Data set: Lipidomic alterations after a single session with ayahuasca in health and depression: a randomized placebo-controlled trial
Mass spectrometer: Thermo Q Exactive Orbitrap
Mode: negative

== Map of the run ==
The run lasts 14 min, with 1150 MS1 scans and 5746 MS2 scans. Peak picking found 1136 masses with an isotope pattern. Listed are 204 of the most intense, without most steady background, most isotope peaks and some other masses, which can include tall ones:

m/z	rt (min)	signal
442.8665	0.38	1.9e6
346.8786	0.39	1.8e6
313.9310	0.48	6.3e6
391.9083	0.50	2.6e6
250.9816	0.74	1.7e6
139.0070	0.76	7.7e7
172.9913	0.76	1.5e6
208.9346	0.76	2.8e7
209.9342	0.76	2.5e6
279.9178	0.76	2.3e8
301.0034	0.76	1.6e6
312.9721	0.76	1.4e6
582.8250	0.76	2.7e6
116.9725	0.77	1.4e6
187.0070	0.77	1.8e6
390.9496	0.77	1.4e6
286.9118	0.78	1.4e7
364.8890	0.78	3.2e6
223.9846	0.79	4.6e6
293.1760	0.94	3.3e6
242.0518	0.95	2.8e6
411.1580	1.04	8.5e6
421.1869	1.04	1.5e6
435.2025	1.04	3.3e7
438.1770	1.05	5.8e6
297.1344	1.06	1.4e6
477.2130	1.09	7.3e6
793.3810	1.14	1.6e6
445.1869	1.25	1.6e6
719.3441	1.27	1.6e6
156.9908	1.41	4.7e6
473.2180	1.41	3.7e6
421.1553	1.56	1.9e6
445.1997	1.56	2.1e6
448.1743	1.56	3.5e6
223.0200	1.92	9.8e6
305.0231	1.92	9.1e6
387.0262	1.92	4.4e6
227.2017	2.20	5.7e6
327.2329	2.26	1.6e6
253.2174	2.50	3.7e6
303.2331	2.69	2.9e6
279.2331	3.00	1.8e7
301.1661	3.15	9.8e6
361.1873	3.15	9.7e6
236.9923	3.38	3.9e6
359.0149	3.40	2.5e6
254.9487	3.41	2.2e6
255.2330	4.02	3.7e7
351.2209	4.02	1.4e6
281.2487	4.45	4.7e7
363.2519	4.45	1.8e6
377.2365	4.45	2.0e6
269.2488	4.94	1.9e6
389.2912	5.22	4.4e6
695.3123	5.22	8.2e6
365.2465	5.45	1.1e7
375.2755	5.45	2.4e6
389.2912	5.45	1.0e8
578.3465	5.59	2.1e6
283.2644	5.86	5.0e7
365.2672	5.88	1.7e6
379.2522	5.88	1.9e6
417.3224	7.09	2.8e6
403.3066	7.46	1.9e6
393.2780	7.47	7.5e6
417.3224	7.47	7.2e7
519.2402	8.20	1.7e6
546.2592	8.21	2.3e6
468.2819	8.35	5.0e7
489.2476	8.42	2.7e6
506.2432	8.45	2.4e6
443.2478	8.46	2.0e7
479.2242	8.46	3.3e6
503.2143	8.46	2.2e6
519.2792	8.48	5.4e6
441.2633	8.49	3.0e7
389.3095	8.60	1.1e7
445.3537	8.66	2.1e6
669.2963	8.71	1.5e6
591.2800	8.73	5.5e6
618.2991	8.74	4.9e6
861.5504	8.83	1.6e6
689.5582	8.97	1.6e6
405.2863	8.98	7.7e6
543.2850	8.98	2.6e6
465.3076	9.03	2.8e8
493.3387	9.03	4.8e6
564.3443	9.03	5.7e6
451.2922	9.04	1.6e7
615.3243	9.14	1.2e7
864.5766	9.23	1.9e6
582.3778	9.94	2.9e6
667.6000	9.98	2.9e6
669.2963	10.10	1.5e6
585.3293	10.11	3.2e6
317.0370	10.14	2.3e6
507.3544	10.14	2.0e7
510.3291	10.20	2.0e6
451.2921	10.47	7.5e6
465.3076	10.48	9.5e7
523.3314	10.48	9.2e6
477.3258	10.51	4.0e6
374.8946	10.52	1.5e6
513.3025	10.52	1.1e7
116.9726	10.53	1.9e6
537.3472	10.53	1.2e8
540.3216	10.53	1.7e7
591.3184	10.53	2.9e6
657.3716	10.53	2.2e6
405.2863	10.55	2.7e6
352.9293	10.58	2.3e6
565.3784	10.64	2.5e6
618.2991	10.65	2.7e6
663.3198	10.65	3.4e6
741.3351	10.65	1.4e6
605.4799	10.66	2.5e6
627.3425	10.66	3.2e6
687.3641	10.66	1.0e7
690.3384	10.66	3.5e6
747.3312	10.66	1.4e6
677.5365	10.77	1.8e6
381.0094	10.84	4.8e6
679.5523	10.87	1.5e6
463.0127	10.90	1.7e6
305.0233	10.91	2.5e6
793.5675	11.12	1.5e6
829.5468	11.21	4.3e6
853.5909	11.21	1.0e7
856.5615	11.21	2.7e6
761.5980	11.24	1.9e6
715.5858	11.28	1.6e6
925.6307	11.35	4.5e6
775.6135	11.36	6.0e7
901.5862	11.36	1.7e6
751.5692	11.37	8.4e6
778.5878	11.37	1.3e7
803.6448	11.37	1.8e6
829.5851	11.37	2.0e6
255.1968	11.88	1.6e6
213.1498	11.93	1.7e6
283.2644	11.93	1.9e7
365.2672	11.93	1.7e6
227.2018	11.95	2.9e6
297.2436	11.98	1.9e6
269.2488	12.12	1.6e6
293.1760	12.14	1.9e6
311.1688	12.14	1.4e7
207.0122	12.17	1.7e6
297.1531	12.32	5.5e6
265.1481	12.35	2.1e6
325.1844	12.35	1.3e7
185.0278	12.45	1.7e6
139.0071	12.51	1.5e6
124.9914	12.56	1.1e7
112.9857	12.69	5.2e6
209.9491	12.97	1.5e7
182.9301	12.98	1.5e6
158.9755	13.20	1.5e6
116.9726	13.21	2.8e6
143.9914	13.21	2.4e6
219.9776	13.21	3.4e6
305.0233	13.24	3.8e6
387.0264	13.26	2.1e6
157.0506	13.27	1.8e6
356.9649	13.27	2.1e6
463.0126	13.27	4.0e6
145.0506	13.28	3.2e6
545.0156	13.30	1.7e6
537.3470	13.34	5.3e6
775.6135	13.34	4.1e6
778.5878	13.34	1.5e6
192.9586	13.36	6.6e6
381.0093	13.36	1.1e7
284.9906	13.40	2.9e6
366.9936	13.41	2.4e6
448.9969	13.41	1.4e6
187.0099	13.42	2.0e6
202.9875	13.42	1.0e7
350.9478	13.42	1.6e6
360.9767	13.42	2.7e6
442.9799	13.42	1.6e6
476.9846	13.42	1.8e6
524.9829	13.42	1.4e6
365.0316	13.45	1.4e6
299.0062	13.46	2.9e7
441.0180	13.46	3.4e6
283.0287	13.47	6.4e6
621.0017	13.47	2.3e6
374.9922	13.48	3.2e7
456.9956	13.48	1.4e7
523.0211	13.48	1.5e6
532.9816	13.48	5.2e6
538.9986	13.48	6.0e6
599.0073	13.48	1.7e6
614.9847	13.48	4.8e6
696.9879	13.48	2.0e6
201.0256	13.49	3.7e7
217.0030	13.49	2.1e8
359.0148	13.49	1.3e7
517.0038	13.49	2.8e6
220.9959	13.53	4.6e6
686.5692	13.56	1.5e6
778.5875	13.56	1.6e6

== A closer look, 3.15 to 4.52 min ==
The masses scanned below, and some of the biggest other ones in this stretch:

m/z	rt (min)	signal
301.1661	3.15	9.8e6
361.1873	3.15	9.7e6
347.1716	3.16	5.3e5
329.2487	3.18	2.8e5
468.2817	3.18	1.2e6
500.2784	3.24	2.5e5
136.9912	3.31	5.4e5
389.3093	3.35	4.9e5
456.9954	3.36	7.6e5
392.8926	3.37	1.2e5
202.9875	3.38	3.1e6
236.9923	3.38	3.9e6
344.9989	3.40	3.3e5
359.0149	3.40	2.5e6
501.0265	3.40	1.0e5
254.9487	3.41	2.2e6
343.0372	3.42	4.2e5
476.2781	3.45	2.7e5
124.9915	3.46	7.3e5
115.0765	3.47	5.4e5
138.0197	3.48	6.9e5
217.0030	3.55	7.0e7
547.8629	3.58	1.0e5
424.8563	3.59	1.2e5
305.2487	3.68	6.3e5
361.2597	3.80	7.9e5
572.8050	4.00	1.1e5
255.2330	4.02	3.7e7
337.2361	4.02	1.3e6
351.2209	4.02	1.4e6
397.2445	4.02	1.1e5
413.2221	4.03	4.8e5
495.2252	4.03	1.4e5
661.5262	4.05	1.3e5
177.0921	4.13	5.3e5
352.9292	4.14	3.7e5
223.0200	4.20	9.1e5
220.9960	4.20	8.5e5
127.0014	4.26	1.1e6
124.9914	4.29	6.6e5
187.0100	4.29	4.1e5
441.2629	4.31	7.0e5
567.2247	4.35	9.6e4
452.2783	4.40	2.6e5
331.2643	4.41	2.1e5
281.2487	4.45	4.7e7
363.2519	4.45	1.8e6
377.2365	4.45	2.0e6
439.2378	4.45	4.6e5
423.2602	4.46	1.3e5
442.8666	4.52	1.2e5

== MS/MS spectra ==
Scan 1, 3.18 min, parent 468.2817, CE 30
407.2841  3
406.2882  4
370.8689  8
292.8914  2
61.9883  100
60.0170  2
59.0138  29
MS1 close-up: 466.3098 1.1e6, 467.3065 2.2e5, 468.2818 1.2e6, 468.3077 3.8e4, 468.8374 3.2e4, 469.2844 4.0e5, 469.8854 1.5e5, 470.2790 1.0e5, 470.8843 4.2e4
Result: By mass alone: 59.0138 C2H3O2-. Tentative formulas, best first: C21H42NO10- 0.78. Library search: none.

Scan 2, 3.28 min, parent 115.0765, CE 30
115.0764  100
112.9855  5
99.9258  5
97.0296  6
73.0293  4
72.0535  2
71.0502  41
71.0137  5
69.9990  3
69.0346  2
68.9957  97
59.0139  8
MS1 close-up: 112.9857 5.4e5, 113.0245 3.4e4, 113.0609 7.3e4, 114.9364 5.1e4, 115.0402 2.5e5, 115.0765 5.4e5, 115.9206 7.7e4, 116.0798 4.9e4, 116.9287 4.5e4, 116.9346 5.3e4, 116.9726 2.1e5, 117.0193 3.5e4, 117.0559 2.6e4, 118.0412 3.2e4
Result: Ion C6H11O2-, likely [M-H]- of C6H12O2; structure open.

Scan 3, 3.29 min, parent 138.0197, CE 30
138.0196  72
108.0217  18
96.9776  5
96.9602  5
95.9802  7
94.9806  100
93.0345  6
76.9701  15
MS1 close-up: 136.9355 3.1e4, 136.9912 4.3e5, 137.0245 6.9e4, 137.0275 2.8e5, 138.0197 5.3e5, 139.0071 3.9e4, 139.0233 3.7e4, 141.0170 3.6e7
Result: Composition C6H4NO3-; not identified further. Some main peaks are unassigned, so the spectrum may be mixed.

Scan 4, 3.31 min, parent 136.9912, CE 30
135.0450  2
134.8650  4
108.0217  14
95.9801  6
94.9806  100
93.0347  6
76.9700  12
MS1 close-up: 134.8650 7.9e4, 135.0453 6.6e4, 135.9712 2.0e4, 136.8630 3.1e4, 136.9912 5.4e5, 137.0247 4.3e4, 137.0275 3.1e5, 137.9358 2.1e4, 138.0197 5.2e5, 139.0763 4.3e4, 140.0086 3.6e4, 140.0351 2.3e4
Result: Likely inorganic or metal-containing ion. (p = 0.80)

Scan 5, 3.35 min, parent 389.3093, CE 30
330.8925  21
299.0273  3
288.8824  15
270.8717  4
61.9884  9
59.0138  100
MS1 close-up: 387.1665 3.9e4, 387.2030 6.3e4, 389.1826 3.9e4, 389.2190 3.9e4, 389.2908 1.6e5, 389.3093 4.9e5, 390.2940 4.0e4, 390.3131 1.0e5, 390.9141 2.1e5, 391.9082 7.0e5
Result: By mass alone: 59.0138 C2H3O2-. Tentative formulas, best first: C22H45O3S- 0.19. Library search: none.

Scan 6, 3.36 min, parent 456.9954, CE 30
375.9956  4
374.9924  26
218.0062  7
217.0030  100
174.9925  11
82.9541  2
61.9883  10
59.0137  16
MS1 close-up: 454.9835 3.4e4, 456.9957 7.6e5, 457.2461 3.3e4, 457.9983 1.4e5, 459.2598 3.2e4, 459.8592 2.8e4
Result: Likely metal adduct ion. (p = 0.57)

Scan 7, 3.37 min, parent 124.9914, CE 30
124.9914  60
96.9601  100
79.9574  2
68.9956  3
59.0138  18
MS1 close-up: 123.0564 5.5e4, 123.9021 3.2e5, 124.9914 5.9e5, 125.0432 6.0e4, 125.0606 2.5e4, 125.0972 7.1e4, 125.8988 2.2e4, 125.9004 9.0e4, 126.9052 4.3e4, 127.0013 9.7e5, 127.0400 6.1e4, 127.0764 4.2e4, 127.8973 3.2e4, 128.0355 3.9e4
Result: [M-H]- of C2H6O4S, probably Ethyl sulfate, CCOS(=O)(=O)O. (p = 0.88). Class: Organic sulfuric acids and derivatives.
Chance of each structure for C2H6O4S [M-H]-:
0.88 Ethyl sulfate, CCOS(=O)(=O)O
0.12 something else
Fragment ions:
124.9914: precursor
96.9601: HO4S- hydrogen sulfate
59.0138: C2H3O2-

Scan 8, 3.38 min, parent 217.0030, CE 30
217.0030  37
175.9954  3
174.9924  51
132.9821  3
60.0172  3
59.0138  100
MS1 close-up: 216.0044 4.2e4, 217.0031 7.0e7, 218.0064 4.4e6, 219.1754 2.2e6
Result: Mass differences fit C2H2O to 174.9924. By mass alone: 59.0138 C2H3O2-. Formula: undetermined. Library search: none.

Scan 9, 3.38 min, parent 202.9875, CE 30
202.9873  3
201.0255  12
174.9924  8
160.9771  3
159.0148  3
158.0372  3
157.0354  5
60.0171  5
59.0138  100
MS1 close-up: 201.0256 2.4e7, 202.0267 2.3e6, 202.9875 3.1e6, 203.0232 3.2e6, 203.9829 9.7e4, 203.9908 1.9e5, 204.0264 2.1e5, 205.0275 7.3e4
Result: By mass alone: 59.0138 C2H3O2-. Tentative formulas, best first: C3H9O6P2- 0.13. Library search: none. The spectrum may be mixed.

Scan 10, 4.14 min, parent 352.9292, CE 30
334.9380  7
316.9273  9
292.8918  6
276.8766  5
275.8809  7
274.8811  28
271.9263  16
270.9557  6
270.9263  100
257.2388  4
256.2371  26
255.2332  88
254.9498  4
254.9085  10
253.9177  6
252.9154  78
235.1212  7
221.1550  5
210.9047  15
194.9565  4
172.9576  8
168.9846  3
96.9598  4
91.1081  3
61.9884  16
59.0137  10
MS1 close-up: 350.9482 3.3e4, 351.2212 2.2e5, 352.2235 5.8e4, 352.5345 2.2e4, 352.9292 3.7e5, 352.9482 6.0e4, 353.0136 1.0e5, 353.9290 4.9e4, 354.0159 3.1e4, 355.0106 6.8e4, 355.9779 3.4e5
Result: Likely inorganic or metal-containing ion. (p = 0.80)

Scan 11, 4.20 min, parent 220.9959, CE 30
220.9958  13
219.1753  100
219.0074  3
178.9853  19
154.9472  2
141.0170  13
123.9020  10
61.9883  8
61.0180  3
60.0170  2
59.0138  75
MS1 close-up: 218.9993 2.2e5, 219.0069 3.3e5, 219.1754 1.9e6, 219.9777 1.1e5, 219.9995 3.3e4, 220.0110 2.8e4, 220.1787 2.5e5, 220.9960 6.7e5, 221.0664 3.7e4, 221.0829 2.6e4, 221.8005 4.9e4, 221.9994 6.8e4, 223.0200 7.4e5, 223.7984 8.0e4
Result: Mass differences fit C2H2O to 178.9853. By mass alone: 59.0138 C2H3O2-. Formula: undetermined. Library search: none.

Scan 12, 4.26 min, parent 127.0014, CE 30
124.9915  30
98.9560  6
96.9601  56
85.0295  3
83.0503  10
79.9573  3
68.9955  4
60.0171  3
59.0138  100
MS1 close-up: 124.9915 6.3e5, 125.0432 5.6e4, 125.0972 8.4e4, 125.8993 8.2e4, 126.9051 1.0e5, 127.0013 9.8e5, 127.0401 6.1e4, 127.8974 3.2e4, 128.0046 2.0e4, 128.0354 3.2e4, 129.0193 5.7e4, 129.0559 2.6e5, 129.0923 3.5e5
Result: By mass alone: 59.0138 C2H3O2-. Formula: undetermined. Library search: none.

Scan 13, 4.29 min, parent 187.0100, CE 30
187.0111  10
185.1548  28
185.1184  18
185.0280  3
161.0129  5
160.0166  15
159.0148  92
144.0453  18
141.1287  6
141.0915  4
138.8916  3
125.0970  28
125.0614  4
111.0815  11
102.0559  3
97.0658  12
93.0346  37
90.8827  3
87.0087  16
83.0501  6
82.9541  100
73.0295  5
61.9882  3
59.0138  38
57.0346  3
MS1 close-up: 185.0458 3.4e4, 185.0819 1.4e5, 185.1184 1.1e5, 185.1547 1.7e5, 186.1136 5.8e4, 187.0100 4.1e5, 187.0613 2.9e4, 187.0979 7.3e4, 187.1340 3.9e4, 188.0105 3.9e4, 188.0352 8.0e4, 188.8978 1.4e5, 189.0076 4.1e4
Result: Mass differences fit CO to 159.0148. Formula: undetermined. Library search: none.

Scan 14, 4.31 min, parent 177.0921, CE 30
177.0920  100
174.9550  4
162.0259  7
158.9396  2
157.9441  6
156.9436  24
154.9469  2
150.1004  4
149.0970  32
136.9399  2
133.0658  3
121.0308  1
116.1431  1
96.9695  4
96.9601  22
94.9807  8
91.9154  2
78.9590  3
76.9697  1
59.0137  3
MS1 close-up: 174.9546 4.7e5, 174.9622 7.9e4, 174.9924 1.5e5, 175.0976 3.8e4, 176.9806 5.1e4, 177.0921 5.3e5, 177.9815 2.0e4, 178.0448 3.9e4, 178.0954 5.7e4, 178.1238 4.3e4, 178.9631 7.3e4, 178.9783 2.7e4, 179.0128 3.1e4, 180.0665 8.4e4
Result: Ion C11H13O2-, likely [M-H]- of C11H14O2; structure open.

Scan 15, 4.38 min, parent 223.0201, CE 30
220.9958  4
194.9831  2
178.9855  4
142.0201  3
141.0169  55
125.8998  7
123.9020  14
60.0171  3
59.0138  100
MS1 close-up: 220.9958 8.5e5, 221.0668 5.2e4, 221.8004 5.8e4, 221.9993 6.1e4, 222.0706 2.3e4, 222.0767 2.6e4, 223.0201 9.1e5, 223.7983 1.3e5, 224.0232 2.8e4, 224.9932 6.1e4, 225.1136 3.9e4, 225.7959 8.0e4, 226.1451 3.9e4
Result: Probably not a sample metabolite as such: salt cluster ion, C6H9O6Na2-. (p = 0.97)

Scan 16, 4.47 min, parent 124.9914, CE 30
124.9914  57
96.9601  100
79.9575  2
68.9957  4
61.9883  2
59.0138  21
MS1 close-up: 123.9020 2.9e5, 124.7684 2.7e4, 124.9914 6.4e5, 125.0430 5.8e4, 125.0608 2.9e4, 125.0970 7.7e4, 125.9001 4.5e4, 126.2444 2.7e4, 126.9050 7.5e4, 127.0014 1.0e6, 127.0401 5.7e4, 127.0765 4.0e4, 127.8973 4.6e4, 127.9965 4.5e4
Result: [M-H]- of C2H6O4S, probably Ethyl sulfate, CCOS(=O)(=O)O. (p = 0.88). Class: Organic sulfuric acids and derivatives.
Chance of each structure for C2H6O4S [M-H]-:
0.88 Ethyl sulfate, CCOS(=O)(=O)O
0.12 something else
Fragment ions:
124.9914: precursor
96.9601: HO4S- hydrogen sulfate
59.0138: C2H3O2-

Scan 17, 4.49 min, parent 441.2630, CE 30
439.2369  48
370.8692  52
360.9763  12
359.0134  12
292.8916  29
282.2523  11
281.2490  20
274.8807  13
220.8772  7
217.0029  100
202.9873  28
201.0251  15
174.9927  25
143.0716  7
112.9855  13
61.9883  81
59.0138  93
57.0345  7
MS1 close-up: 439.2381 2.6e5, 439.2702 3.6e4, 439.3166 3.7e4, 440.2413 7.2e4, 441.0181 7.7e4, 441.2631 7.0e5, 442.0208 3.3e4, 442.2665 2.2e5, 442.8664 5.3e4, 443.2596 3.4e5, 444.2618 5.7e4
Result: By mass alone: 143.0716 C7H11O3-, 59.0138 C2H3O2-, 57.0345 C3H5O-. Formula: undetermined. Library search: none.

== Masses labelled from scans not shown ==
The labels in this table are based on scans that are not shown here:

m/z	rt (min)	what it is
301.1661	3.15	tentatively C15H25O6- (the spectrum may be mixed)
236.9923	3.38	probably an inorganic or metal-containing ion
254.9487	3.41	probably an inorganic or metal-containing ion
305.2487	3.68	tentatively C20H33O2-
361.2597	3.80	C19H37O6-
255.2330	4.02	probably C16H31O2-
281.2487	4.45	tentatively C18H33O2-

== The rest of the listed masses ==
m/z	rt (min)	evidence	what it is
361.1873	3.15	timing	probably [M+CH3COO]- of the molecule that gives 301.1661 (tentatively C15H26O6)
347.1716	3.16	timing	probably [M+HCOO]- of the molecule that gives 301.1661 (tentatively C15H26O6)
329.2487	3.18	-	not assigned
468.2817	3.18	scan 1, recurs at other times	not assigned (perhaps background, or a peak's tail)
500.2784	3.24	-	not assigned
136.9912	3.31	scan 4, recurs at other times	probably an inorganic or metal-containing ion (perhaps background, or a peak's tail)
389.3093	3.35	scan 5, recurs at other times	not assigned (perhaps background, or a peak's tail)
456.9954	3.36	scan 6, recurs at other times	probably a metal adduct ion (perhaps background, or a peak's tail)
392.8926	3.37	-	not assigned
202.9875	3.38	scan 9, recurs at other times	not assigned (perhaps background, or a peak's tail)
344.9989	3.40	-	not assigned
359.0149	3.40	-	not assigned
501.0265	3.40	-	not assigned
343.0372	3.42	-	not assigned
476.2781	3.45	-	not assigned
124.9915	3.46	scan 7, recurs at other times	likely Ethyl sulfate, C2H6O4S [M-H]- (perhaps background, or a peak's tail)
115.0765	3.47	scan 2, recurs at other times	probably C6H12O2 [M-H]- (perhaps background, or a peak's tail)
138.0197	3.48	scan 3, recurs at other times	probably C6H4NO3- (the spectrum may be mixed) (perhaps background, or a peak's tail)
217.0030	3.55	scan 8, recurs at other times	not assigned (perhaps background, or a peak's tail)
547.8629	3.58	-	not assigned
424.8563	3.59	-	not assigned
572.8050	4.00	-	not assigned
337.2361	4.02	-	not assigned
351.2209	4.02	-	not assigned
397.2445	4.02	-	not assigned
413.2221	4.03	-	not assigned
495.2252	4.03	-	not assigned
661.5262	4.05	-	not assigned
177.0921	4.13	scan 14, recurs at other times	probably C11H14O2 [M-H]- (perhaps background, or a peak's tail)
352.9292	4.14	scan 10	probably an inorganic or metal-containing ion
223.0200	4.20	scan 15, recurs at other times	probably a salt cluster ion (perhaps background, or a peak's tail)
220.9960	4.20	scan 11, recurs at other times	not assigned (perhaps background, or a peak's tail)
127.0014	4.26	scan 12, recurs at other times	not assigned (perhaps background, or a peak's tail)
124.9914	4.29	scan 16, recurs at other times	likely Ethyl sulfate, C2H6O4S [M-H]- (perhaps background, or a peak's tail)
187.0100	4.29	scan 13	not assigned
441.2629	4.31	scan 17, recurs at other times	not assigned (perhaps background, or a peak's tail)
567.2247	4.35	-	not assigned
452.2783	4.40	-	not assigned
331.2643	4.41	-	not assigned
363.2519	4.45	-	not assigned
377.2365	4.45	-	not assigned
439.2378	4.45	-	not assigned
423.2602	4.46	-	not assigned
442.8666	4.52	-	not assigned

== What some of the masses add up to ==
- At 3.15 min, 3 masses probably come from one molecule, C15H26O6: 301.1661 [M-H]-, 347.1716 [M+HCOO]- and 361.1873 [M+CH3COO]-.